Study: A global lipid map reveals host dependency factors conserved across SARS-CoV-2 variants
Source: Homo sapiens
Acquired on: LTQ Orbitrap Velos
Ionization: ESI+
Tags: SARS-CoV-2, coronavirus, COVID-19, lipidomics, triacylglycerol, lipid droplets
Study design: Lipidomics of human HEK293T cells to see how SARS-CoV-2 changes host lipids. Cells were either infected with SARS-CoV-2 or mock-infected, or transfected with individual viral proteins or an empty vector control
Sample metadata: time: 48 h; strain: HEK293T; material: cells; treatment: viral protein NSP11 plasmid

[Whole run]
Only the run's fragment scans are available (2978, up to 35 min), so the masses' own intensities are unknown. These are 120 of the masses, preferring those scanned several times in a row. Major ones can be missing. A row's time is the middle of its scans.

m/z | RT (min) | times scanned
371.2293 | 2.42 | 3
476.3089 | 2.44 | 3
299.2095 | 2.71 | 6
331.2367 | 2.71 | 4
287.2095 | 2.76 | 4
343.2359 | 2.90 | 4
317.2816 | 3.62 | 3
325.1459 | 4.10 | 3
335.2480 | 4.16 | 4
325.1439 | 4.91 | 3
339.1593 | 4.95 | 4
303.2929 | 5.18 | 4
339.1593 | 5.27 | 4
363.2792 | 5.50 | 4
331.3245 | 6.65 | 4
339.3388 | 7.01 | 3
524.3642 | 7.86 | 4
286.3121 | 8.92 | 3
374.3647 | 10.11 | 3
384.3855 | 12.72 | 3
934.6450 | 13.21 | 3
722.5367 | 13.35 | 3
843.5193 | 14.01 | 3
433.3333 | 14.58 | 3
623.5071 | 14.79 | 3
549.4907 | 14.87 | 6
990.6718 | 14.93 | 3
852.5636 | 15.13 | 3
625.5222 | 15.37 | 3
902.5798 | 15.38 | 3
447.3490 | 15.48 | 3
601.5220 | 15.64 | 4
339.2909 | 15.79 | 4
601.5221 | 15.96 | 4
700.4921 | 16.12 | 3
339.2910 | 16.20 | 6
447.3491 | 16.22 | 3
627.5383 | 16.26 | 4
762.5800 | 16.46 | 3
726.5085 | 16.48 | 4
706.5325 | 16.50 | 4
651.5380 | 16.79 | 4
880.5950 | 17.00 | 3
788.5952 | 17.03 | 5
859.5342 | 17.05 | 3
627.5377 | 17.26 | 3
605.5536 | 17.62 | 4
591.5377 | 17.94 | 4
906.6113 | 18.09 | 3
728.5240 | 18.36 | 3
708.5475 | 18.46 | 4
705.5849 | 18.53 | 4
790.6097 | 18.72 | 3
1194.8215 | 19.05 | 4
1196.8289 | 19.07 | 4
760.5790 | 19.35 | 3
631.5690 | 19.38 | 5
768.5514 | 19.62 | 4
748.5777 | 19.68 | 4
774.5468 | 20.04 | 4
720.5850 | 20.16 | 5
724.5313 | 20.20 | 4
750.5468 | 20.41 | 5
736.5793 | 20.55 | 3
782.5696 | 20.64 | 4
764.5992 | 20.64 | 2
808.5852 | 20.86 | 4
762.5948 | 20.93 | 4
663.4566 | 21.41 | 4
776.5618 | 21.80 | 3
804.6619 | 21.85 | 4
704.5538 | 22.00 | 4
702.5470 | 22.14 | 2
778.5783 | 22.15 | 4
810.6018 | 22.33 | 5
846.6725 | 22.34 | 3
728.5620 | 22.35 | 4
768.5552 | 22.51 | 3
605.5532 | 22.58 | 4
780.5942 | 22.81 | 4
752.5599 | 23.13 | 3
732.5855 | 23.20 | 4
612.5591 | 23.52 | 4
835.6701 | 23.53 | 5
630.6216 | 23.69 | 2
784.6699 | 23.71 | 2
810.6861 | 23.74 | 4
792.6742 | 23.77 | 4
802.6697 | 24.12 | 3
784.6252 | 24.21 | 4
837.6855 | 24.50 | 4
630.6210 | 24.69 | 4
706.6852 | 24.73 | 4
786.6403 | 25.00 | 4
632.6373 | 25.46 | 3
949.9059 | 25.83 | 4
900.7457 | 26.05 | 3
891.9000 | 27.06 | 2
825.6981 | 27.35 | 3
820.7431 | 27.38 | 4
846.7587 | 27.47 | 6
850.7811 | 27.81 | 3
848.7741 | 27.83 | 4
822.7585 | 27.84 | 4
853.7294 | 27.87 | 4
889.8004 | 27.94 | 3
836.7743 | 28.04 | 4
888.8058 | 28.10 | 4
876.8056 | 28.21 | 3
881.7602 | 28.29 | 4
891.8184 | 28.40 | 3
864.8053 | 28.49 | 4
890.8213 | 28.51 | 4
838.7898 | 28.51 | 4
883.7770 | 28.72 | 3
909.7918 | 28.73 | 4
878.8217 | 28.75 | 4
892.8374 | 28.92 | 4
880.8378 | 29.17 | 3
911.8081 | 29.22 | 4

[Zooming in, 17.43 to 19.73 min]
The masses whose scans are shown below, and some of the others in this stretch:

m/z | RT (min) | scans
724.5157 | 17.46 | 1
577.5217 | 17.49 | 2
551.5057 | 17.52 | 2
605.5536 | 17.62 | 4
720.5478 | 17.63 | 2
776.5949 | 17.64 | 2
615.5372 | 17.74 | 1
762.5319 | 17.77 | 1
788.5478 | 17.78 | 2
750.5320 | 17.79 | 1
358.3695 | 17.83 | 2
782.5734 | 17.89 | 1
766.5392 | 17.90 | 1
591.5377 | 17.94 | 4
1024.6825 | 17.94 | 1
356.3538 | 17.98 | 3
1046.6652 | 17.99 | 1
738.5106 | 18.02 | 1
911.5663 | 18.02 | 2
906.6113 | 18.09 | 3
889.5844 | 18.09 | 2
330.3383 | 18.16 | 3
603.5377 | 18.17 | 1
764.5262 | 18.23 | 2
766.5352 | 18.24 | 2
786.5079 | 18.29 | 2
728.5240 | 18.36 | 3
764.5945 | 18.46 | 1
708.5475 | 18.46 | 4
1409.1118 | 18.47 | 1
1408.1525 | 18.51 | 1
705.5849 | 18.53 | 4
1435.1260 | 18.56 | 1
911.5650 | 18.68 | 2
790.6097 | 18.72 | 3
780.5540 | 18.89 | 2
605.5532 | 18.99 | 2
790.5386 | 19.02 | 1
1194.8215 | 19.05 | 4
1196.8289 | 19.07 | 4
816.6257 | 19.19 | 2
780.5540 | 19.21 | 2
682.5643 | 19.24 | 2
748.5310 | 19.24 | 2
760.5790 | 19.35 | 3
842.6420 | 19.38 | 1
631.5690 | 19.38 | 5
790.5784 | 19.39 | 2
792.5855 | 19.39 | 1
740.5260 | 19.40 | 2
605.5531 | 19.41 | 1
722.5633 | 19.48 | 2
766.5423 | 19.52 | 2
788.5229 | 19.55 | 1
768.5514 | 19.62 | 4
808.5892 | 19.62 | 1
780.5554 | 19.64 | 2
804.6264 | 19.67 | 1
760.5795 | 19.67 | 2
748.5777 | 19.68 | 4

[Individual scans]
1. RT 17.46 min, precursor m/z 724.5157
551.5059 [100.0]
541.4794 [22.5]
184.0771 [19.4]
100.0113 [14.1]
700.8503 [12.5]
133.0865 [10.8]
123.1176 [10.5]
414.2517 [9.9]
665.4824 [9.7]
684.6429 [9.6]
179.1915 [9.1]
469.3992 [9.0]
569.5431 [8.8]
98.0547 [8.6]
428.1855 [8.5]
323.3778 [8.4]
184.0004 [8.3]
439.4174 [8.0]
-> Best ion formula, uncertain: C37H75NO10P+. Estimated probability 0.71. Likely class: Glycerophospholipids.
Annotated peaks: 123.1176: C9H15+ | 184.0771: C12H10NO+ | 439.4174: C28H55O3+ | 551.5059: C35H67O4+ loss of C2H8NO6P

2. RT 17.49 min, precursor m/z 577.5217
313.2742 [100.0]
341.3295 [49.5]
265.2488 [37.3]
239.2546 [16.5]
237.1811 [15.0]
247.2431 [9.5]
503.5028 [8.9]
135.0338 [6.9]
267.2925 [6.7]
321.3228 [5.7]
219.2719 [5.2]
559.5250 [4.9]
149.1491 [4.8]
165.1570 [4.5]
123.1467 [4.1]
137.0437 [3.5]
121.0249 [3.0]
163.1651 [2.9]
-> Composition C37H69O4+; not identified further. Some main peaks are unassigned, so the spectrum may be mixed.

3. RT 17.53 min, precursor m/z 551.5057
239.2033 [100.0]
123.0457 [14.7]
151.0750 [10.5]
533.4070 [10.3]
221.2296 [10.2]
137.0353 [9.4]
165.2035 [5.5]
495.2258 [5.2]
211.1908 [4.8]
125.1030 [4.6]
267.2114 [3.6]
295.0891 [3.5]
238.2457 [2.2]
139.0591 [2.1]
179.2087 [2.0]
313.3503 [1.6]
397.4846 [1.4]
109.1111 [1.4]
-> Composition C35H67O4+; not identified further. This scan alone may not settle the call. Some main peaks are unassigned, so the spectrum may be mixed.

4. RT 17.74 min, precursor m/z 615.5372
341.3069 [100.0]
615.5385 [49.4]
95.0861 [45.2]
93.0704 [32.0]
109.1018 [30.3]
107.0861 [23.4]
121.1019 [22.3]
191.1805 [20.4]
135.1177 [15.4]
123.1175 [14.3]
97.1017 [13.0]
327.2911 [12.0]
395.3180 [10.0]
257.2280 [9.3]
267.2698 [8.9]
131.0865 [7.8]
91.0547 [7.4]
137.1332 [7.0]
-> Best ion formula, uncertain: C40H71O4+. Estimated probability 0.87.
Annotated peaks: 91.0547: C7H7+ | 93.0704: C7H9+ | 95.0861: C7H11+ | 97.1017: C7H13+ | 107.0861: C8H11+ | 109.1018: C8H13+ | 121.1019: C9H13+ | 123.1175: C9H15+ | 131.0865: C10H11+ | 135.1177: C10H15+ | 137.1332: C10H17+ | 191.1805: C14H23+ | 257.2280: C19H29+ | 267.2698: C18H35O+ | 327.2911: C20H39O3+ | 341.3069: C21H41O3+ | 395.3180: C24H43O4+ | 615.5385: C40H71O4+ precursor

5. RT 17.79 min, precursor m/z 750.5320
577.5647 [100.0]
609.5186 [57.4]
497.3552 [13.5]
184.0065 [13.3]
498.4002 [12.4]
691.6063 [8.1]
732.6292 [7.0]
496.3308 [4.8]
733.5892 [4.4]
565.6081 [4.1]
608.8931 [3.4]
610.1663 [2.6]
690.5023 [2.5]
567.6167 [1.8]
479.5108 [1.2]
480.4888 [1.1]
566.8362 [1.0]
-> Composition C39H77NO10P+; not identified further. This scan alone may not settle the call.

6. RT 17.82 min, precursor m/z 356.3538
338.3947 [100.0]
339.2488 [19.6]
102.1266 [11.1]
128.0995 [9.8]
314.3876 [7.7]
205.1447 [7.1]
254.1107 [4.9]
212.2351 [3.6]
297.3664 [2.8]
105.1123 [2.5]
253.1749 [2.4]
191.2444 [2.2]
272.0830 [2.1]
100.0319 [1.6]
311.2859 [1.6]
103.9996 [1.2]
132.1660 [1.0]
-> Best ion formula, uncertain: C22H46NO2+. Some main peaks are unassigned, so the spectrum may be mixed.

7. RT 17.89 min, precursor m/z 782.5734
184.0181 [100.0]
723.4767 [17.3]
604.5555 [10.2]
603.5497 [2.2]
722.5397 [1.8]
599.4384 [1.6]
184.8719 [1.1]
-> Composition C44H81NO8P+; not identified further. Some main peaks are unassigned, so the spectrum may be mixed.

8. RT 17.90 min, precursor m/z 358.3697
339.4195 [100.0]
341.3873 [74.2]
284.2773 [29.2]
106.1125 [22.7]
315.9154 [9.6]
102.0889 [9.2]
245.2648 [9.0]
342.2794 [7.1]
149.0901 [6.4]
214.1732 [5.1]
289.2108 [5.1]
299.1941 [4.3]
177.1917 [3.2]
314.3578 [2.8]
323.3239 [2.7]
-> Best ion formula, uncertain: C22H48NO2+.

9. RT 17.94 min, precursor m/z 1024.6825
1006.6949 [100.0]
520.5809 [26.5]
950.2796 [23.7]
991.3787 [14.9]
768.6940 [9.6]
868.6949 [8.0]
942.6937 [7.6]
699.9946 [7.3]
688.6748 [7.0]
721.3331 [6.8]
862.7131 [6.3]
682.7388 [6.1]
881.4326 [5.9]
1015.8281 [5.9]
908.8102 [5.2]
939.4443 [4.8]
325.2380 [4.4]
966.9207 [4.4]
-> Best ion formula, uncertain: C52H98NO18+. This scan alone may not settle the call. Some main peaks are unassigned, so the spectrum may be mixed.

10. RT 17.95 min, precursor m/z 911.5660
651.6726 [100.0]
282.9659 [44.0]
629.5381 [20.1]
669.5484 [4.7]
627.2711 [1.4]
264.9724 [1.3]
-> Best ion formula, uncertain: C47H85NaO13P+. This scan alone may not settle the call. Some main peaks are unassigned, so the spectrum may be mixed.

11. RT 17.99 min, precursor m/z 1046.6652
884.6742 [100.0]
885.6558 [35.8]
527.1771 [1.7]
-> Best ion formula, uncertain: C52H97NNaO18+. Another ion of the same compound would help confirm this. Estimated probability 0.73.
Annotated peaks: 884.6742: C46H94NO14+ loss of C6H3NaO4 | 885.6558: C46H93O15+ loss of C6H4NNaO3

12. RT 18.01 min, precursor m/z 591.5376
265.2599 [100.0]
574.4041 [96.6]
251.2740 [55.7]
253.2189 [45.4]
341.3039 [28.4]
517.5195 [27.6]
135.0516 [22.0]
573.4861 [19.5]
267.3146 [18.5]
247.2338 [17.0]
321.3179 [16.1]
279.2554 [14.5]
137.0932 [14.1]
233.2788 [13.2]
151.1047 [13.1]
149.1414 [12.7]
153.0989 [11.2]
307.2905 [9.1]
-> Best ion formula, uncertain: C38H71O4+. Some main peaks are unassigned, so the spectrum may be mixed.

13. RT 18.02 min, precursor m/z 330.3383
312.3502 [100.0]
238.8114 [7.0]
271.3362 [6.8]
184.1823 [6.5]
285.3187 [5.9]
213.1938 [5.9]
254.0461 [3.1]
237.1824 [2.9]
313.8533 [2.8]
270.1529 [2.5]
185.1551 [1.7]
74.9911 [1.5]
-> Composition C20H44NO2+; not identified further. Some main peaks are unassigned, so the spectrum may be mixed.

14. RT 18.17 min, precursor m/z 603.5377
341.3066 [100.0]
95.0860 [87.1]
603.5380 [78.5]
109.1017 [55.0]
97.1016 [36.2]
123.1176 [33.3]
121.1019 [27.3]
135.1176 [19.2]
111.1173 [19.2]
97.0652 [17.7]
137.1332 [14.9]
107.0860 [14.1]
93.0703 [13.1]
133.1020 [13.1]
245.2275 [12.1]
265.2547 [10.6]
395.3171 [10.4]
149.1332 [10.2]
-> C39H71O4+; most likely C39H72O5 as [M+H-H2O]+. No structure assigned. Estimated probability 0.89. Likely class: Glycerolipids.
Annotated peaks: 93.0703: C7H9+ | 95.0860: C7H11+ | 97.0652: C6H9O+ | 97.1016: C7H13+ | 107.0860: C8H11+ | 109.1017: C8H13+ | 111.1173: C8H15+ | 121.1019: C9H13+ | 123.1176: C9H15+ | 133.1020: C10H13+ | 135.1176: C10H15+ | 137.1332: C10H17+ | 149.1332: C11H17+ | 245.2275: C18H29+ | 265.2547: C18H33O+ | 341.3066: C21H41O3+ | 395.3171: C24H43O4+ | 603.5380: C39H71O4+ precursor

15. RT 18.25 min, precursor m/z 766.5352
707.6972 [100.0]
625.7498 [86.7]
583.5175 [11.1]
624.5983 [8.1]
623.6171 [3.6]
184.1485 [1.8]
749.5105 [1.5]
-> Best ion formula, uncertain: C43H75NO8P+. What was isolated is the M+2 isotope of that ion.

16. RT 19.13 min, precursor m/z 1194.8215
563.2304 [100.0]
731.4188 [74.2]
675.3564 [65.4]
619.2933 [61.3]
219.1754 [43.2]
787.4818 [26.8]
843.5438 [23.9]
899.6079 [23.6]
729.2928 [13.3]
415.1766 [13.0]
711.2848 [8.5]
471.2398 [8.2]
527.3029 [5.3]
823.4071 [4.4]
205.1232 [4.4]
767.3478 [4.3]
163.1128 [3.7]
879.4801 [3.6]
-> Best ion formula, uncertain: C73H112NO12+. Estimated probability 0.35.
Annotated peaks: 205.1232: C13H17O2+ | 219.1754: C15H23O+ | 415.1766: C23H27O7+ | 471.2398: C27H35O7+ | 675.3564: C40H51O9+ | 729.2928: C41H45O12+ | 731.4188: C44H59O9+ | 787.4818: C48H67O9+ | 843.5438: C52H75O9+ | 899.6079: C56H83O9+

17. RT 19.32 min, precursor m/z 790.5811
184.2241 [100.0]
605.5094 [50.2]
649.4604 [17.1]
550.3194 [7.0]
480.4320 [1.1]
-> Best ion formula, uncertain: C46H81NO7P+. This scan alone may not settle the call. Some main peaks are unassigned, so the spectrum may be mixed.

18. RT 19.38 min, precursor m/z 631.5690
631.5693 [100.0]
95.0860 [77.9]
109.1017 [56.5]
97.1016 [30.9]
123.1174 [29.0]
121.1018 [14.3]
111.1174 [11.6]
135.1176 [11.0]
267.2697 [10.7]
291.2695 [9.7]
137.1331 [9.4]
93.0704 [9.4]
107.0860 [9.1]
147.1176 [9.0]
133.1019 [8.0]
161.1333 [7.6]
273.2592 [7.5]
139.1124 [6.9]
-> C41H75O4+; most likely C41H76O5 as [M+H-H2O]+. No structure assigned. Estimated probability 0.88.
Annotated peaks: 93.0704: C7H9+ | 95.0860: C7H11+ | 97.1016: C7H13+ | 107.0860: C8H11+ | 109.1017: C8H13+ | 111.1174: C8H15+ | 121.1018: C9H13+ | 123.1174: C9H15+ | 133.1019: C10H13+ | 135.1176: C10H15+ | 137.1331: C10H17+ | 139.1124: C9H15O+ | 147.1176: C11H15+ | 161.1333: C12H17+ | 267.2697: C18H35O+ | 273.2592: C20H33+ | 291.2695: C20H35O+ | 631.5693: C41H75O4+ precursor

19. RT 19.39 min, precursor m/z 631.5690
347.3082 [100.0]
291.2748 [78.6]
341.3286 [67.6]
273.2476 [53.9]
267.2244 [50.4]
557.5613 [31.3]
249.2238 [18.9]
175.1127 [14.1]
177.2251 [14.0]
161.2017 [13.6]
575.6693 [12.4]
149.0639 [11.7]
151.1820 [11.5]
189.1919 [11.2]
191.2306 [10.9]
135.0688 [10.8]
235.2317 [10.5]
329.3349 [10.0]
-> Best ion formula, uncertain: C41H75O4+. Some main peaks are unassigned, so the spectrum may be mixed.

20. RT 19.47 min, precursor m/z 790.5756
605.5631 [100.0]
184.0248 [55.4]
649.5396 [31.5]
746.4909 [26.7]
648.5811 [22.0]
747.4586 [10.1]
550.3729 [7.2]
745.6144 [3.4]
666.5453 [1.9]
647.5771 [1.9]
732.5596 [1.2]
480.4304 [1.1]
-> Best ion formula, uncertain: C46H81NO7P+. This scan alone may not settle the call.

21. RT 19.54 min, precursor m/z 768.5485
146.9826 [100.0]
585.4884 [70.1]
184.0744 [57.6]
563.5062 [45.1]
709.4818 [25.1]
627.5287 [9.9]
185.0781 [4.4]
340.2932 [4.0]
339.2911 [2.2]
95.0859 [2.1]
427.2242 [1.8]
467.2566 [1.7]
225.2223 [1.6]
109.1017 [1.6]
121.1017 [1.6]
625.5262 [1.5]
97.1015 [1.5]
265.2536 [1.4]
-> Best ion formula, uncertain: C43H77NO8P+. What was isolated is the M+2 isotope of that ion.

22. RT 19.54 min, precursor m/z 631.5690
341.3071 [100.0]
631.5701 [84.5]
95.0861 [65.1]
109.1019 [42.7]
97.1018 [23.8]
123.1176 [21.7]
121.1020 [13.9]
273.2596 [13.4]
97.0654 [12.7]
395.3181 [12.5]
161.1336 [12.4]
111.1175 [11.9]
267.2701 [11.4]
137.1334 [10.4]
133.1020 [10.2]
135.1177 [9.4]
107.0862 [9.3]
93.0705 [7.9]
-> C41H75O4+; most likely C41H76O5 as [M+H-H2O]+. No structure assigned. Estimated probability 0.91.
Annotated peaks: 93.0705: C7H9+ | 95.0861: C7H11+ | 97.0654: C6H9O+ | 97.1018: C7H13+ | 107.0862: C8H11+ | 109.1019: C8H13+ | 111.1175: C8H15+ | 121.1020: C9H13+ | 123.1176: C9H15+ | 133.1020: C10H13+ | 135.1177: C10H15+ | 137.1334: C10H17+ | 161.1336: C12H17+ | 267.2701: C18H35O+ | 273.2596: C20H33+ | 341.3071: C21H41O3+ | 395.3181: C24H43O4+ | 631.5701: C41H75O4+ precursor

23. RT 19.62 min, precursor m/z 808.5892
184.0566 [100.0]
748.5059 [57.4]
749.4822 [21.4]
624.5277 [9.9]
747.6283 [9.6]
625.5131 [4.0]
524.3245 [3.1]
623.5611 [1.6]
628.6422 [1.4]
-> Best ion formula, uncertain: C46H83NO8P+. This scan alone may not settle the call.

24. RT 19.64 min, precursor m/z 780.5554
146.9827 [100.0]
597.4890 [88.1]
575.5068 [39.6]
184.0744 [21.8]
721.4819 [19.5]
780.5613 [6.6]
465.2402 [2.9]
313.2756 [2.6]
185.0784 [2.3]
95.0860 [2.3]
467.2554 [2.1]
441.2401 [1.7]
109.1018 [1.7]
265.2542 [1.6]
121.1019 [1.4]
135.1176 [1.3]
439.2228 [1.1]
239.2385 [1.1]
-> C42H80NNaO8P+; most likely C42H80NO8P as [M+Na]+. No structure assigned. Estimated probability 0.83. Likely class: Glycerophospholipids.
Annotated peaks: 146.9827: C2H5NaO4P+ | 575.5068: C37H67O4+ | 721.4819: C39H71NaO8P+ loss of C3H9N | 780.5613: C42H80NNaO8P+ precursor

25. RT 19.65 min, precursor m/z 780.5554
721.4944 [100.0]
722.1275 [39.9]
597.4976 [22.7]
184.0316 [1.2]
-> Best ion formula, uncertain: C42H80NNaO8P+. Some main peaks are unassigned, so the spectrum may be mixed.

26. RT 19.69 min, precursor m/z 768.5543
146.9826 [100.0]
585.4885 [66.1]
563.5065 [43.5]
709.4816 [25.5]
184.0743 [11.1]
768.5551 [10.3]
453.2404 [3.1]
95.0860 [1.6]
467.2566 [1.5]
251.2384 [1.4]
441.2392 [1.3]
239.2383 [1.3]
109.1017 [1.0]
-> C41H80NNaO8P+; most likely C41H80NO8P as [M+Na]+. No structure assigned. Estimated probability 0.74.
Annotated peaks: 146.9826: C2H5NaO4P+ | 563.5065: C36H67O4+ | 585.4885: C36H66NaO4+ loss of C5H14NO4P | 709.4816: C38H71NaO8P+ loss of C3H9N | 768.5551: C41H80NNaO8P+ precursor

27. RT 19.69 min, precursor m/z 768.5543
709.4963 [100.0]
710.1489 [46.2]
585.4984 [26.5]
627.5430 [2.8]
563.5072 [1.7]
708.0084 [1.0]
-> Best ion formula, uncertain: C41H80NNaO8P+. This scan alone may not settle the call.

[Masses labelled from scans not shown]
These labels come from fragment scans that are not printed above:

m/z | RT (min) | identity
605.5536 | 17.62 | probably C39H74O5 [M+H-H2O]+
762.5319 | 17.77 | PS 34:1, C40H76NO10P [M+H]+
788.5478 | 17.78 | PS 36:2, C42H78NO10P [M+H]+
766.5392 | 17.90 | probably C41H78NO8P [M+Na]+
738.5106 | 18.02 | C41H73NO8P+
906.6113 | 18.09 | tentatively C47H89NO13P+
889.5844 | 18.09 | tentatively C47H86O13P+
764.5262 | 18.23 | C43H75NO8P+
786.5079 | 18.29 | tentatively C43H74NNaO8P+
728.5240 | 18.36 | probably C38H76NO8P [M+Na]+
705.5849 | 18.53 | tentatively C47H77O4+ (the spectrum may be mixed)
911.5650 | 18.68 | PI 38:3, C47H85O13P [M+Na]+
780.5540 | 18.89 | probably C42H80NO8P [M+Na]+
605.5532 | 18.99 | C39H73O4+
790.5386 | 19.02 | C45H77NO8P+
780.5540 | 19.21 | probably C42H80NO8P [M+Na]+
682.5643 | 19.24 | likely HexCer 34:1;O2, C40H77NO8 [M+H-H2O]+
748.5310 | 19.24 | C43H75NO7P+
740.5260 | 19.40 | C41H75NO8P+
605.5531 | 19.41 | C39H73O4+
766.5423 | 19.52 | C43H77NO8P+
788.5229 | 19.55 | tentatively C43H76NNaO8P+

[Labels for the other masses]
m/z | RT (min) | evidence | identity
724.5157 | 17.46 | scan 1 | tentatively C37H75NO10P+
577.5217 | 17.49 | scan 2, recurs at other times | probably C37H69O4+ (the spectrum may be mixed) (perhaps background, or a peak's tail)
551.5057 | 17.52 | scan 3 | probably C35H67O4+ (the spectrum may be mixed)
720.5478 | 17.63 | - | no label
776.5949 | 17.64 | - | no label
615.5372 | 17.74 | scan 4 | tentatively C40H71O4+
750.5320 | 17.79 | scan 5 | probably C39H77NO10P+
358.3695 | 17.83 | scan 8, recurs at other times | tentatively C22H48NO2+ (perhaps background, or a peak's tail)
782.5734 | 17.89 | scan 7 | probably C44H81NO8P+ (the spectrum may be mixed)
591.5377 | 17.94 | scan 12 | tentatively C38H71O4+ (the spectrum may be mixed)
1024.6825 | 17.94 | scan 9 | tentatively C52H98NO18+ (the spectrum may be mixed)
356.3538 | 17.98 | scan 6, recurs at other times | tentatively C22H46NO2+ (the spectrum may be mixed) (perhaps background, or a peak's tail)
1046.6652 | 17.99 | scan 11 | tentatively C52H97NNaO18+
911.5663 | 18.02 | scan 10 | tentatively C47H85NaO13P+ (the spectrum may be mixed)
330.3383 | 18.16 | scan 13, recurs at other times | probably C20H44NO2+ (the spectrum may be mixed) (perhaps background, or a peak's tail)
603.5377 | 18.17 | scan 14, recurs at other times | probably C39H72O5 [M+H-H2O]+ (perhaps background, or a peak's tail)
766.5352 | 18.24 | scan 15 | perhaps an isotope peak of C43H75NO8P+
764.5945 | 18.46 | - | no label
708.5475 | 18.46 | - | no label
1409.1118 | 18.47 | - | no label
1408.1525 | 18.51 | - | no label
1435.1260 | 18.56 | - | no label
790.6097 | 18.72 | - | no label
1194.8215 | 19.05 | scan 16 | tentatively C73H112NO12+
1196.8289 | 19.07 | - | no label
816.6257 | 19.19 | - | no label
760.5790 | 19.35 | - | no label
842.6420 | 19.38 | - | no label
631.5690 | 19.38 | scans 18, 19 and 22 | probably C41H76O5 [M+H-H2O]+
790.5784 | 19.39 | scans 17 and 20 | tentatively C46H81NO7P+ (the spectrum may be mixed)
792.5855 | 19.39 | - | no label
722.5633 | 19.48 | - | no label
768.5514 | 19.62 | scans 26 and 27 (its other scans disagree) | probably C41H80NO8P [M+Na]+
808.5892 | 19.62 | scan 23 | tentatively C46H83NO8P+
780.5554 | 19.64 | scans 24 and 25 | probably C42H80NO8P [M+Na]+
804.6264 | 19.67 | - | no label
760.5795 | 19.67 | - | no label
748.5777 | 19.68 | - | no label